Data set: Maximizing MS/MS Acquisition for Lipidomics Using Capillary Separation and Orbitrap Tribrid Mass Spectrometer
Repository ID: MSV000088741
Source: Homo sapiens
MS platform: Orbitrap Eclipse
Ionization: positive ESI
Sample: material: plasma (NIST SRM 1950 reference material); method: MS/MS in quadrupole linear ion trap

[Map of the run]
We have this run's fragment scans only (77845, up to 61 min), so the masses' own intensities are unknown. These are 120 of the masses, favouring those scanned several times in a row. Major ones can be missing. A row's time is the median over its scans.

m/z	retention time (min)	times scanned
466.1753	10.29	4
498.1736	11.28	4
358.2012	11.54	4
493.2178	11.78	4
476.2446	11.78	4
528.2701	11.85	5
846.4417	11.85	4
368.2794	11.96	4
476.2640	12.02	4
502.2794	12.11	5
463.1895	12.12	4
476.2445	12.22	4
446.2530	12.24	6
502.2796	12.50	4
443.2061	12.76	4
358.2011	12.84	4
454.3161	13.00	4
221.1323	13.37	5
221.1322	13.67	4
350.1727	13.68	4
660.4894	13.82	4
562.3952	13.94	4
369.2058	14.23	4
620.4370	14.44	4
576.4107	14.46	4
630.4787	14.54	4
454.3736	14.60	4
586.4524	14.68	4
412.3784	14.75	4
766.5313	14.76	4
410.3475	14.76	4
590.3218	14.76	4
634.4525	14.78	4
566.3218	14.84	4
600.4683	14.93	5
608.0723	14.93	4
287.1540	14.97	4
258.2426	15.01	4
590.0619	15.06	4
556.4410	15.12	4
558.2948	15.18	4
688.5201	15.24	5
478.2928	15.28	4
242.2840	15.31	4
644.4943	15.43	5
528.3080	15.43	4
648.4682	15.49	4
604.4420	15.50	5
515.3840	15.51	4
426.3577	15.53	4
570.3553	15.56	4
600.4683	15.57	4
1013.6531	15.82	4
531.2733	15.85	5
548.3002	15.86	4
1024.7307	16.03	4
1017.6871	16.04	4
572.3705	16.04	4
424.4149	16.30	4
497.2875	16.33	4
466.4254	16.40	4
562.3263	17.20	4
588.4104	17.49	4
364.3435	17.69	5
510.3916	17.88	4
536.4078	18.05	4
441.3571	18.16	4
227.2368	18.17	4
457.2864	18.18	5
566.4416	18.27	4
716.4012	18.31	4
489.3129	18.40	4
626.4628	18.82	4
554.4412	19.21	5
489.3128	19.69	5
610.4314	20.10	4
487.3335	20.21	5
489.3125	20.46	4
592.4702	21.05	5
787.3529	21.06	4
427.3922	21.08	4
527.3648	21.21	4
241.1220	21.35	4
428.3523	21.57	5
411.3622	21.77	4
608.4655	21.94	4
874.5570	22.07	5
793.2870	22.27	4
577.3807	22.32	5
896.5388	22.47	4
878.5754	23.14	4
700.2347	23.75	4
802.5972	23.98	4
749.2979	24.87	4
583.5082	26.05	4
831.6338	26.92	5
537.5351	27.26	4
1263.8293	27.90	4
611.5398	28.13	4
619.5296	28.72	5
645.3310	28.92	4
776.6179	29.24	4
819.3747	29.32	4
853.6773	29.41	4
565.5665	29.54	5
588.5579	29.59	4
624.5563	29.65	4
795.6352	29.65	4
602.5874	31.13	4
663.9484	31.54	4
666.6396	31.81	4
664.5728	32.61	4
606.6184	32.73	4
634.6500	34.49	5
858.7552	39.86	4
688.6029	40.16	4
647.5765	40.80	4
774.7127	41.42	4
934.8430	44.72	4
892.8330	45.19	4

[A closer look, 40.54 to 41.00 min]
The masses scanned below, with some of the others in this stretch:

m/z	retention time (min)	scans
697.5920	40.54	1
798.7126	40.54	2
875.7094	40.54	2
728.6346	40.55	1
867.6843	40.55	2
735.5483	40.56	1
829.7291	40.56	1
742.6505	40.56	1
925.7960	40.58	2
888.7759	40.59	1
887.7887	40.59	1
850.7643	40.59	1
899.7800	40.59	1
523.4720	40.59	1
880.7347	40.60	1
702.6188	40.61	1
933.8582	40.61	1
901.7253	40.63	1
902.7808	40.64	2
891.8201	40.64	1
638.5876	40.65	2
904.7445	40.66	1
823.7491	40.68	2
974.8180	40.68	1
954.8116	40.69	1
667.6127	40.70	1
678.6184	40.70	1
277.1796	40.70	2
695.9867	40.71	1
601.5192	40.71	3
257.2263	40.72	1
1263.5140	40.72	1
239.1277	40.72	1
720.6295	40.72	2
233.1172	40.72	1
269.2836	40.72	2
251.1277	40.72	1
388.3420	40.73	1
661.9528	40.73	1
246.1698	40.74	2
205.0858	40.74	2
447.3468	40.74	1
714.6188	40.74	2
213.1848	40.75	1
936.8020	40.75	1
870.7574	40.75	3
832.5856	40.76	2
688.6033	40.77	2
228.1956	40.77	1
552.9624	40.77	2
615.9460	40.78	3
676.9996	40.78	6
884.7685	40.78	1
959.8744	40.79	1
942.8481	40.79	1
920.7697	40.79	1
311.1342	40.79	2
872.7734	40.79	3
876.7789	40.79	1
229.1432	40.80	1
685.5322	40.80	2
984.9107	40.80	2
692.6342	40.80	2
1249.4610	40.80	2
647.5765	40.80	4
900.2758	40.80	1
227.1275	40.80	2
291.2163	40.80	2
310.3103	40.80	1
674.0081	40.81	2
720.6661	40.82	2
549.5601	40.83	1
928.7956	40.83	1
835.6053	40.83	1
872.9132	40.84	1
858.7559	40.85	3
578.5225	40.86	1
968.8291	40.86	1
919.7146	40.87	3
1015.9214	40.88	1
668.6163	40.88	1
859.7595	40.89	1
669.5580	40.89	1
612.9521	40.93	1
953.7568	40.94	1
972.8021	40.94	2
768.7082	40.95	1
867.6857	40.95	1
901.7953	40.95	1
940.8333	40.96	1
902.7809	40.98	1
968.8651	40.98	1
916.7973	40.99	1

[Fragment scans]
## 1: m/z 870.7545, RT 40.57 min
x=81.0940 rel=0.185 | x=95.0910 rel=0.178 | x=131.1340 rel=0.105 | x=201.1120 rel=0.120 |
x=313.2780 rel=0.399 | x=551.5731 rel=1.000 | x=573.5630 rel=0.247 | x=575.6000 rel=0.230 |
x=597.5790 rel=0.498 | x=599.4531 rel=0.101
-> The ion is C55H100NO6+. Confidence 0.98.
Peaks: 599.4531 C37H61NO5+•; 597.5790 C38H77O4+; 551.5731 C37H75O2+; 201.1120 C10H17O4+

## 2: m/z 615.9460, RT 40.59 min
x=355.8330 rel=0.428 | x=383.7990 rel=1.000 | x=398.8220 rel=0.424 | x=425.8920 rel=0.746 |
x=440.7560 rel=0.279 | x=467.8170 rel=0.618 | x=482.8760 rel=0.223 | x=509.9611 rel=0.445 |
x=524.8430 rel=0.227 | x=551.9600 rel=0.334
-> Reads as inorganic or metal-containing ion. Confidence 0.65.

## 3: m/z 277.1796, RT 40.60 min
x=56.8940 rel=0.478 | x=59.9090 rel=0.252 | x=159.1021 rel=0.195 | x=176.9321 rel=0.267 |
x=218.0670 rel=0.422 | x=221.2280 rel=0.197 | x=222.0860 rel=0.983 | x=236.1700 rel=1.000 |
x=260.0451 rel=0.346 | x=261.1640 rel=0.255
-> Unknown.

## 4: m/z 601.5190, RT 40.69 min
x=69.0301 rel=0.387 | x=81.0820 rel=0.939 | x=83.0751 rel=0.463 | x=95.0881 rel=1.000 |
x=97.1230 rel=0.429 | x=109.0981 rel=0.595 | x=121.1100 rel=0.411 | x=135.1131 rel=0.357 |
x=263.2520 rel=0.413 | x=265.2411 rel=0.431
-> Tentative composition C39H69O4+. This scan alone may not settle the call.

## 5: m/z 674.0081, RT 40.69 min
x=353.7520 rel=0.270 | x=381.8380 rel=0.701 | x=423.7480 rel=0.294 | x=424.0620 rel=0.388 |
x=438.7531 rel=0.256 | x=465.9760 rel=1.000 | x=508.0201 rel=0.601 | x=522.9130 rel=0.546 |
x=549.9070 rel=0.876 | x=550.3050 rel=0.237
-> Reads as inorganic or metal-containing ion. Confidence 0.65.

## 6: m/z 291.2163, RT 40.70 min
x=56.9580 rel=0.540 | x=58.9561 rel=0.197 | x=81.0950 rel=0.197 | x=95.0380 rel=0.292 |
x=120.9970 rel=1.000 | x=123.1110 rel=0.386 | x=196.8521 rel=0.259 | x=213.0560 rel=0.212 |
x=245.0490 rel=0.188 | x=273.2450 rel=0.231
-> No annotation.

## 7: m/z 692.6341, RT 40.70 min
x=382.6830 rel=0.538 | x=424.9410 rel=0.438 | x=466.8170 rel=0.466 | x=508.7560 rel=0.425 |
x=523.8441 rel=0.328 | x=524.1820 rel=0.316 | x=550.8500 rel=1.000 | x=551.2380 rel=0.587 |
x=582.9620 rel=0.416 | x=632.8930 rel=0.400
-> Tentative composition C47H82NO2+. Much of the strong signal is not assigned to this ion.

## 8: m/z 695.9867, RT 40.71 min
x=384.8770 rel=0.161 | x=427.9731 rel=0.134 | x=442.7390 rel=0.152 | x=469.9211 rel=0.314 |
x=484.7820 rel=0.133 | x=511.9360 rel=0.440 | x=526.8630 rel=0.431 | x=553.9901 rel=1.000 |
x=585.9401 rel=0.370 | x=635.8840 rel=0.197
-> Reads as inorganic or metal-containing ion. Confidence 0.65.

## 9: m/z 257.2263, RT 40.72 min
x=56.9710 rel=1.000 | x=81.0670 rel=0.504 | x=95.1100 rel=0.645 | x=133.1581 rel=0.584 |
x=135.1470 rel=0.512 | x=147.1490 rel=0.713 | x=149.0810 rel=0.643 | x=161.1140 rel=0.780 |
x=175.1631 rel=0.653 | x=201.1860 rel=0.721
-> No annotation.

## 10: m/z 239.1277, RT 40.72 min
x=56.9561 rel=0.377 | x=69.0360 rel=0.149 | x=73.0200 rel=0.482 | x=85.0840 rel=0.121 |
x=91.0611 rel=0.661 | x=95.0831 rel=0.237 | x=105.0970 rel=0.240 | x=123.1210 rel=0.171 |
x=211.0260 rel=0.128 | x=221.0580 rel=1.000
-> Tentative composition C13H19O4+. Much of the strong signal is not assigned to this ion.

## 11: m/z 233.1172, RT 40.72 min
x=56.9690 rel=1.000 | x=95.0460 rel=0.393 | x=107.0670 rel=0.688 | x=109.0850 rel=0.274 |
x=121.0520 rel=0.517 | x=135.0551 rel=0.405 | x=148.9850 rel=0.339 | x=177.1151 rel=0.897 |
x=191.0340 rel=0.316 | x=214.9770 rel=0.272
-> Tentative composition C14H17O3+. Another ion of the same compound would help confirm this. Much of the strong signal is not assigned to this ion.

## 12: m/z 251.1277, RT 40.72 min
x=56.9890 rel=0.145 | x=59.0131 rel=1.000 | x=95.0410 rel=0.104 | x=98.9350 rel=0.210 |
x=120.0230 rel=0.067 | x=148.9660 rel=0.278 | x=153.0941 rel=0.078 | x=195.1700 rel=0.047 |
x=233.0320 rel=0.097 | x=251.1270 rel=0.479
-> Tentative composition C14H19O4+. Confidence 0.80.
Peaks: 251.1270 precursor; 59.0131 C2H3O2+

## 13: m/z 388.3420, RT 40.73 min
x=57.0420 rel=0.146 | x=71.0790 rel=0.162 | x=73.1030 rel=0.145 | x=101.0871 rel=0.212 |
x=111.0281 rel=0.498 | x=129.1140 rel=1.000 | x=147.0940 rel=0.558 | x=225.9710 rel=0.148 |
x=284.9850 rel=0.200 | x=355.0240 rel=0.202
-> Tentative composition C22H46NO4+. Much of the strong signal is not assigned to this ion.

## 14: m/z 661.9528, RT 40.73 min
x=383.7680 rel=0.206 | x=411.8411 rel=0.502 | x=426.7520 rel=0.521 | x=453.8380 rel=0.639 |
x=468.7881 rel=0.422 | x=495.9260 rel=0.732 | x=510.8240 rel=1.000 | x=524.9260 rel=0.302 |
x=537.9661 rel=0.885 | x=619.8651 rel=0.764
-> Reads as inorganic or metal-containing ion. Confidence 0.65.

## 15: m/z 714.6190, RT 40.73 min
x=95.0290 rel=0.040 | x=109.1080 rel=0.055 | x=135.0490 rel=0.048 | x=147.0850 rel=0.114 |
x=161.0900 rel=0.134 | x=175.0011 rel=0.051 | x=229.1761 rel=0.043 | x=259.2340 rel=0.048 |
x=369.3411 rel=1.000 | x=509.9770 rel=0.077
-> The ion is C49H80NO2+. This scan alone may not settle the call.

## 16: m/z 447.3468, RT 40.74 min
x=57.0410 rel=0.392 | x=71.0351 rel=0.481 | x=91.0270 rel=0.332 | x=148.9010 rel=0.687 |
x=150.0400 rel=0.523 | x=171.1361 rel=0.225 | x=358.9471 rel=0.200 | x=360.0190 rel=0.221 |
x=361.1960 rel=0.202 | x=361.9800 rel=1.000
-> Tentative composition C28H47O4+. Much of the strong signal is not assigned to this ion.

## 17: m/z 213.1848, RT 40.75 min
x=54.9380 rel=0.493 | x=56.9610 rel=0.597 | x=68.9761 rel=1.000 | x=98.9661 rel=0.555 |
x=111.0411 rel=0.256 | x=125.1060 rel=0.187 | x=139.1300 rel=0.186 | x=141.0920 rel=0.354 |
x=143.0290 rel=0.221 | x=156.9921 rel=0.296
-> Tentative composition C13H25O2+. Much of the strong signal is not assigned to this ion.

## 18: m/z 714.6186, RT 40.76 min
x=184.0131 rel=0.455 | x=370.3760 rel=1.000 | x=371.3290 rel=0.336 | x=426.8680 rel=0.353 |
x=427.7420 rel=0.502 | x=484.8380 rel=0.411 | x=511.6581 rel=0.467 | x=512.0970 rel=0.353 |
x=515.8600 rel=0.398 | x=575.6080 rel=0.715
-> The ion is C49H80NO2+. This scan alone may not settle the call. Much of the strong signal is not assigned to this ion.

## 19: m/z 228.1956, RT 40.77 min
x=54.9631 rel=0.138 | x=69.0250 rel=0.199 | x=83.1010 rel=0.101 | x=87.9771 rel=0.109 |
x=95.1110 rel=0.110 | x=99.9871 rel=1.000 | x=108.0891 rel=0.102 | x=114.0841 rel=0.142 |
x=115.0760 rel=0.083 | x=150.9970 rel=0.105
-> Tentative composition C13H26NO2+. Much of the strong signal is not assigned to this ion.

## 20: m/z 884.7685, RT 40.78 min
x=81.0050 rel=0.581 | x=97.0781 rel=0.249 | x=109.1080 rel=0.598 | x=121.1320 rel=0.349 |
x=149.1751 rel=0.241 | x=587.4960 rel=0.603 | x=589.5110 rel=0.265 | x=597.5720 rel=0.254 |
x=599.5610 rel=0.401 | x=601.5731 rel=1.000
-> Tentative composition C56H102NO6+.

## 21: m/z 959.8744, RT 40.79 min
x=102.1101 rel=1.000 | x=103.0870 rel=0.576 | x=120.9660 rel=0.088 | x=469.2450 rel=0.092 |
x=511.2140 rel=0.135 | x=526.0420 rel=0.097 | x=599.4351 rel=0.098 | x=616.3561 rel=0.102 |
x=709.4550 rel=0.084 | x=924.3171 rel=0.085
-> Tentative composition C60H115N2O6+. Another ion of the same compound would help confirm this. Much of the strong signal is not assigned to this ion.

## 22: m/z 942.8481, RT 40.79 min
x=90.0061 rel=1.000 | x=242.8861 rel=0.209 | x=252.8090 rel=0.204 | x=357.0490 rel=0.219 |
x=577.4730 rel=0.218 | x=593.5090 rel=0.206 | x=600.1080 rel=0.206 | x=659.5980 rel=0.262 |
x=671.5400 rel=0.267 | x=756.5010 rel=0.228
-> Tentative composition C60H112NO6+. Much of the strong signal is not assigned to this ion.

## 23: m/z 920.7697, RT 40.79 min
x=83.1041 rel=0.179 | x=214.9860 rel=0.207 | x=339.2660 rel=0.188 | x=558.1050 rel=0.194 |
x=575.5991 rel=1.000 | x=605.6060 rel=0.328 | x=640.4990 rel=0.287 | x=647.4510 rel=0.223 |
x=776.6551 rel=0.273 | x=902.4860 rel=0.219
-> Tentative composition C59H102NO6+.

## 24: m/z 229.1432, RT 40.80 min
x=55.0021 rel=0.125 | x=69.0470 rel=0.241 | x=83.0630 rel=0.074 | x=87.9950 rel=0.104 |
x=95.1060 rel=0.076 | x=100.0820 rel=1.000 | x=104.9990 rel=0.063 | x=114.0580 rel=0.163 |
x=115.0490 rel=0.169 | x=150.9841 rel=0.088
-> Tentative composition C12H21O4+. Another ion of the same compound would help confirm this. Much of the strong signal is not assigned to this ion.

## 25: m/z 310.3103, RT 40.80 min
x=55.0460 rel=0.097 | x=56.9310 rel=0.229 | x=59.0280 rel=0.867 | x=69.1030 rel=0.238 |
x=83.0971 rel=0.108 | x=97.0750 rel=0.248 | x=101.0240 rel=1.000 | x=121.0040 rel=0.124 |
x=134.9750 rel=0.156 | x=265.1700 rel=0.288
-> Tentative composition C20H40NO+. Much of the strong signal is not assigned to this ion.

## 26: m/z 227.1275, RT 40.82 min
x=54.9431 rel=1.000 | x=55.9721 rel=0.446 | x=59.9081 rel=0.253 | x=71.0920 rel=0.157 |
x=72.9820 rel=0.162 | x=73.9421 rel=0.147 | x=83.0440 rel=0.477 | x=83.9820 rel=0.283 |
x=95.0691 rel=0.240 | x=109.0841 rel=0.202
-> The ion is C12H19O4+. This scan alone may not settle the call. Much of the strong signal is not assigned to this ion.

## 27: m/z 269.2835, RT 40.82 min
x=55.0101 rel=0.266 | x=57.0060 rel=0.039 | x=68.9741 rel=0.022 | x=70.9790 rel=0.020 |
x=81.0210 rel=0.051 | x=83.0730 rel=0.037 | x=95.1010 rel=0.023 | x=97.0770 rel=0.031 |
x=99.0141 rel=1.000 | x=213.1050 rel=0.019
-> Tentative composition C18H37O+. This scan alone may not settle the call. Much of the strong signal is not assigned to this ion.

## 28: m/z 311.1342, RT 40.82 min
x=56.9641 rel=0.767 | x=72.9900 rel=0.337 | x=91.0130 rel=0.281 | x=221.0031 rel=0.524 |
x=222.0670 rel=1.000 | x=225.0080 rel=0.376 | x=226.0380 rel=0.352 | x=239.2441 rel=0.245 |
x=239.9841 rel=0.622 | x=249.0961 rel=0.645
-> Reads as siloxane background ion. This scan alone may not settle the call. Confidence 0.93.

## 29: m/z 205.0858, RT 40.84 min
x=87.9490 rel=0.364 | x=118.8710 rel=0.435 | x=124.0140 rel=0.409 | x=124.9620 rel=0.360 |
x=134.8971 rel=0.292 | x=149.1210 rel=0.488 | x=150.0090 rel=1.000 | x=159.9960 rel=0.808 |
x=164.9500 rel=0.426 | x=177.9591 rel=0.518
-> Tentative composition C12H13O3+. Much of the strong signal is not assigned to this ion.

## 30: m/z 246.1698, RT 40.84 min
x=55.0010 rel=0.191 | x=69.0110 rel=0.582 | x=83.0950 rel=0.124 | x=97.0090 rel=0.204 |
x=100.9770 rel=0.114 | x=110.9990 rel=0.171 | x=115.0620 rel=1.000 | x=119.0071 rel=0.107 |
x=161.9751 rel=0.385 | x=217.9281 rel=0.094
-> The ion is C12H24NO4+. Much of the strong signal is not assigned to this ion.

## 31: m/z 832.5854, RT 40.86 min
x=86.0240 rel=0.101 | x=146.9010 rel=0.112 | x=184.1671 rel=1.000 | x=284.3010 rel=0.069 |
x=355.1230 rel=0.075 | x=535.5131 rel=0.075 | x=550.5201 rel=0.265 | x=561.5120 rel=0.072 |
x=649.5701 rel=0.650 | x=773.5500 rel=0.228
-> Tentative composition C48H83NO8P+.

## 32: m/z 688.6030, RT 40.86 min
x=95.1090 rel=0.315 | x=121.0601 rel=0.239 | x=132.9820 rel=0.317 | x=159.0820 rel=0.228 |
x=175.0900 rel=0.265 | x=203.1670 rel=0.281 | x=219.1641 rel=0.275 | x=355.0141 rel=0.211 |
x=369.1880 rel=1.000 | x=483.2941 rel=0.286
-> Tentative composition C47H78NO2+. This scan alone may not settle the call. Much of the strong signal is not assigned to this ion.

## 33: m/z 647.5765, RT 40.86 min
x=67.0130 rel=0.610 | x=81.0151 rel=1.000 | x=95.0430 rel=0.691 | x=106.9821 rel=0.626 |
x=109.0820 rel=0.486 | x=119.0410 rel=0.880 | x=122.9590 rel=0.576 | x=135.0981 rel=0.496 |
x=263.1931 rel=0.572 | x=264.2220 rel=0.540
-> No annotation.

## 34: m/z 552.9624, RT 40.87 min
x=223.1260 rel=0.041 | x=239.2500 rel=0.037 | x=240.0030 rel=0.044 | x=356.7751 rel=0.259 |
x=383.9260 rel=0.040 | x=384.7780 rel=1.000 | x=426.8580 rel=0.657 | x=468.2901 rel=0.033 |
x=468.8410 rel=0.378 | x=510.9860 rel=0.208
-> Reads as inorganic or metal-containing ion. Confidence 0.65.

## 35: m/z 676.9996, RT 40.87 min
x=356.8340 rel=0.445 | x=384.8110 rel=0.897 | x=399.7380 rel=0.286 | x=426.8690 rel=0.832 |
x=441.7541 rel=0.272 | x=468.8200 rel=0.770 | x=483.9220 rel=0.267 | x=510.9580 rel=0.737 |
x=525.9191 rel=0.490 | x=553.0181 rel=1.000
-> Reads as inorganic or metal-containing ion. Confidence 0.65.

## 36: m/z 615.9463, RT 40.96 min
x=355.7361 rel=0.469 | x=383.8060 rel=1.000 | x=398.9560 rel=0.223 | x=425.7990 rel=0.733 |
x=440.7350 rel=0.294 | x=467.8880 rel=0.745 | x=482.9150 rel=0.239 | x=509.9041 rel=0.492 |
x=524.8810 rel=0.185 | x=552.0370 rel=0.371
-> Reads as inorganic or metal-containing ion. Confidence 0.65.

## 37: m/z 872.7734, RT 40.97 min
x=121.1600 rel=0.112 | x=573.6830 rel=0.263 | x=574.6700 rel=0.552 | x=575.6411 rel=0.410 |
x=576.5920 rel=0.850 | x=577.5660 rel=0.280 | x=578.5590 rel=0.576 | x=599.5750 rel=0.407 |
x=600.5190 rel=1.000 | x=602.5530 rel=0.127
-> Tentative composition C55H102NO6+. This scan alone may not settle the call.

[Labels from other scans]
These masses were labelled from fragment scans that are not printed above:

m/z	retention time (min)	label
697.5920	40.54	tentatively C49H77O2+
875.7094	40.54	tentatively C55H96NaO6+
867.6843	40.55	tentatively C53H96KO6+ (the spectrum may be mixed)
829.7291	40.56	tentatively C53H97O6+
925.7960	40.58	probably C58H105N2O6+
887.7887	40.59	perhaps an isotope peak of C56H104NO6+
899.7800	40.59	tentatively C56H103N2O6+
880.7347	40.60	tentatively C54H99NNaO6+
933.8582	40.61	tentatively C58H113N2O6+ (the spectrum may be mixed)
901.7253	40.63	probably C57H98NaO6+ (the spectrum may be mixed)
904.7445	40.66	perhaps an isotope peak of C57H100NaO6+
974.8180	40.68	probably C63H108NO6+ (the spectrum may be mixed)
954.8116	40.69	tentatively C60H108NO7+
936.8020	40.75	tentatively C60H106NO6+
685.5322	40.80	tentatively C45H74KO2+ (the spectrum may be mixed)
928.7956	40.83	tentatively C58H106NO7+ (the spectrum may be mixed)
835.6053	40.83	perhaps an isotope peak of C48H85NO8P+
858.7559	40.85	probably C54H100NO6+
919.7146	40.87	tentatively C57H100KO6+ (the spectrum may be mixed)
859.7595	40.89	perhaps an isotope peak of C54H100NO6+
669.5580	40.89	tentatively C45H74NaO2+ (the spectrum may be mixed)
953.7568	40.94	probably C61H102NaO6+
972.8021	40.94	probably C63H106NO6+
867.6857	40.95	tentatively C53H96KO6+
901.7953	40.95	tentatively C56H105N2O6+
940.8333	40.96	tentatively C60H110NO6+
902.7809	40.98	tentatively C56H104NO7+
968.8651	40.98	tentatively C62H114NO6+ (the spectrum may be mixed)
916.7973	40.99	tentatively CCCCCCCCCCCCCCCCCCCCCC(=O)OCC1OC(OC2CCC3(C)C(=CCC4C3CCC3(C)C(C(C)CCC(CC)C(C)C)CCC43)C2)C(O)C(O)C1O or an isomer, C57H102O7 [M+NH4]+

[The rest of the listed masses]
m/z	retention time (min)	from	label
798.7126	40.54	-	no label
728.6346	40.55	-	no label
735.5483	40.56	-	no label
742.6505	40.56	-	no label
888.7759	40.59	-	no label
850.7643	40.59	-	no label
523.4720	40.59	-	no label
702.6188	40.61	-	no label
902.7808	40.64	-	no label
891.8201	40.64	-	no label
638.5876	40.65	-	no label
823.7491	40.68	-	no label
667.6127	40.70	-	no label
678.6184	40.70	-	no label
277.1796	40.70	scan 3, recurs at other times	no label (perhaps background, or a peak's tail)
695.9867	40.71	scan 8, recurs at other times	probably an inorganic or metal-containing ion (perhaps background, or a peak's tail)
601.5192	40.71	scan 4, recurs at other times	tentatively C39H69O4+ (perhaps background, or a peak's tail)
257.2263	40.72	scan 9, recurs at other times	no label (perhaps background, or a peak's tail)
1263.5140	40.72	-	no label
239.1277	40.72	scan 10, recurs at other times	tentatively C13H19O4+ (the spectrum may be mixed) (perhaps background, or a peak's tail)
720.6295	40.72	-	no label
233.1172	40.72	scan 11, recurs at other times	tentatively C14H17O3+ (the spectrum may be mixed) (perhaps background, or a peak's tail)
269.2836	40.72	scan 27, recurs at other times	tentatively C18H37O+ (the spectrum may be mixed) (perhaps background, or a peak's tail)
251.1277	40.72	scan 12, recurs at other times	tentatively C14H19O4+ (perhaps background, or a peak's tail)
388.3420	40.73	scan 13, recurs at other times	tentatively C22H46NO4+ (the spectrum may be mixed) (perhaps background, or a peak's tail)
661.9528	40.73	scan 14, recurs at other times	probably an inorganic or metal-containing ion (perhaps background, or a peak's tail)
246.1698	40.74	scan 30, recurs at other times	probably C12H24NO4+ (the spectrum may be mixed) (perhaps background, or a peak's tail)
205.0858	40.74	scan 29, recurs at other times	tentatively C12H13O3+ (the spectrum may be mixed) (perhaps background, or a peak's tail)
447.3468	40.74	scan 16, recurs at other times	tentatively C28H47O4+ (the spectrum may be mixed) (perhaps background, or a peak's tail)
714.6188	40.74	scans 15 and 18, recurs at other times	probably C49H80NO2+ (perhaps background, or a peak's tail)
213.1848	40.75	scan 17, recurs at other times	tentatively C13H25O2+ (the spectrum may be mixed) (perhaps background, or a peak's tail)
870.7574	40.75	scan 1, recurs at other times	C55H100NO6+ (perhaps background, or a peak's tail)
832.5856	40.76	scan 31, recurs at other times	tentatively C48H83NO8P+ (perhaps background, or a peak's tail)
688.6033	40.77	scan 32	tentatively C47H78NO2+ (the spectrum may be mixed)
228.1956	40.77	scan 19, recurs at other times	tentatively C13H26NO2+ (the spectrum may be mixed) (perhaps background, or a peak's tail)
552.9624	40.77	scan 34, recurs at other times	probably an inorganic or metal-containing ion (perhaps background, or a peak's tail)
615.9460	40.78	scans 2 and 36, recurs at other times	probably an inorganic or metal-containing ion (perhaps background, or a peak's tail)
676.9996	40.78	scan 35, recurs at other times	probably an inorganic or metal-containing ion (perhaps background, or a peak's tail)
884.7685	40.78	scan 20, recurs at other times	tentatively C56H102NO6+ (perhaps background, or a peak's tail)
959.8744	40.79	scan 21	tentatively C60H115N2O6+ (the spectrum may be mixed)
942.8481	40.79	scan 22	tentatively C60H112NO6+ (the spectrum may be mixed)
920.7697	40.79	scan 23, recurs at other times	tentatively C59H102NO6+ (perhaps background, or a peak's tail)
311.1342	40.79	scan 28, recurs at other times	probably a siloxane background ion (perhaps background, or a peak's tail)
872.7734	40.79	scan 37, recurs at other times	tentatively C55H102NO6+ (perhaps background, or a peak's tail)
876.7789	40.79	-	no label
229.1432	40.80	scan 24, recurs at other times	tentatively C12H21O4+ (the spectrum may be mixed) (perhaps background, or a peak's tail)
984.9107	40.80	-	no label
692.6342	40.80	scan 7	tentatively C47H82NO2+ (the spectrum may be mixed)
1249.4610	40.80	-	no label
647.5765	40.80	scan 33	no label
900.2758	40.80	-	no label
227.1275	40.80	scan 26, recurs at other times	probably C12H19O4+ (the spectrum may be mixed) (perhaps background, or a peak's tail)
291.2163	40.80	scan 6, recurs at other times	no label (perhaps background, or a peak's tail)
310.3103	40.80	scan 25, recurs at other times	tentatively C20H40NO+ (the spectrum may be mixed) (perhaps background, or a peak's tail)
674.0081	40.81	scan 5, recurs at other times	probably an inorganic or metal-containing ion (perhaps background, or a peak's tail)
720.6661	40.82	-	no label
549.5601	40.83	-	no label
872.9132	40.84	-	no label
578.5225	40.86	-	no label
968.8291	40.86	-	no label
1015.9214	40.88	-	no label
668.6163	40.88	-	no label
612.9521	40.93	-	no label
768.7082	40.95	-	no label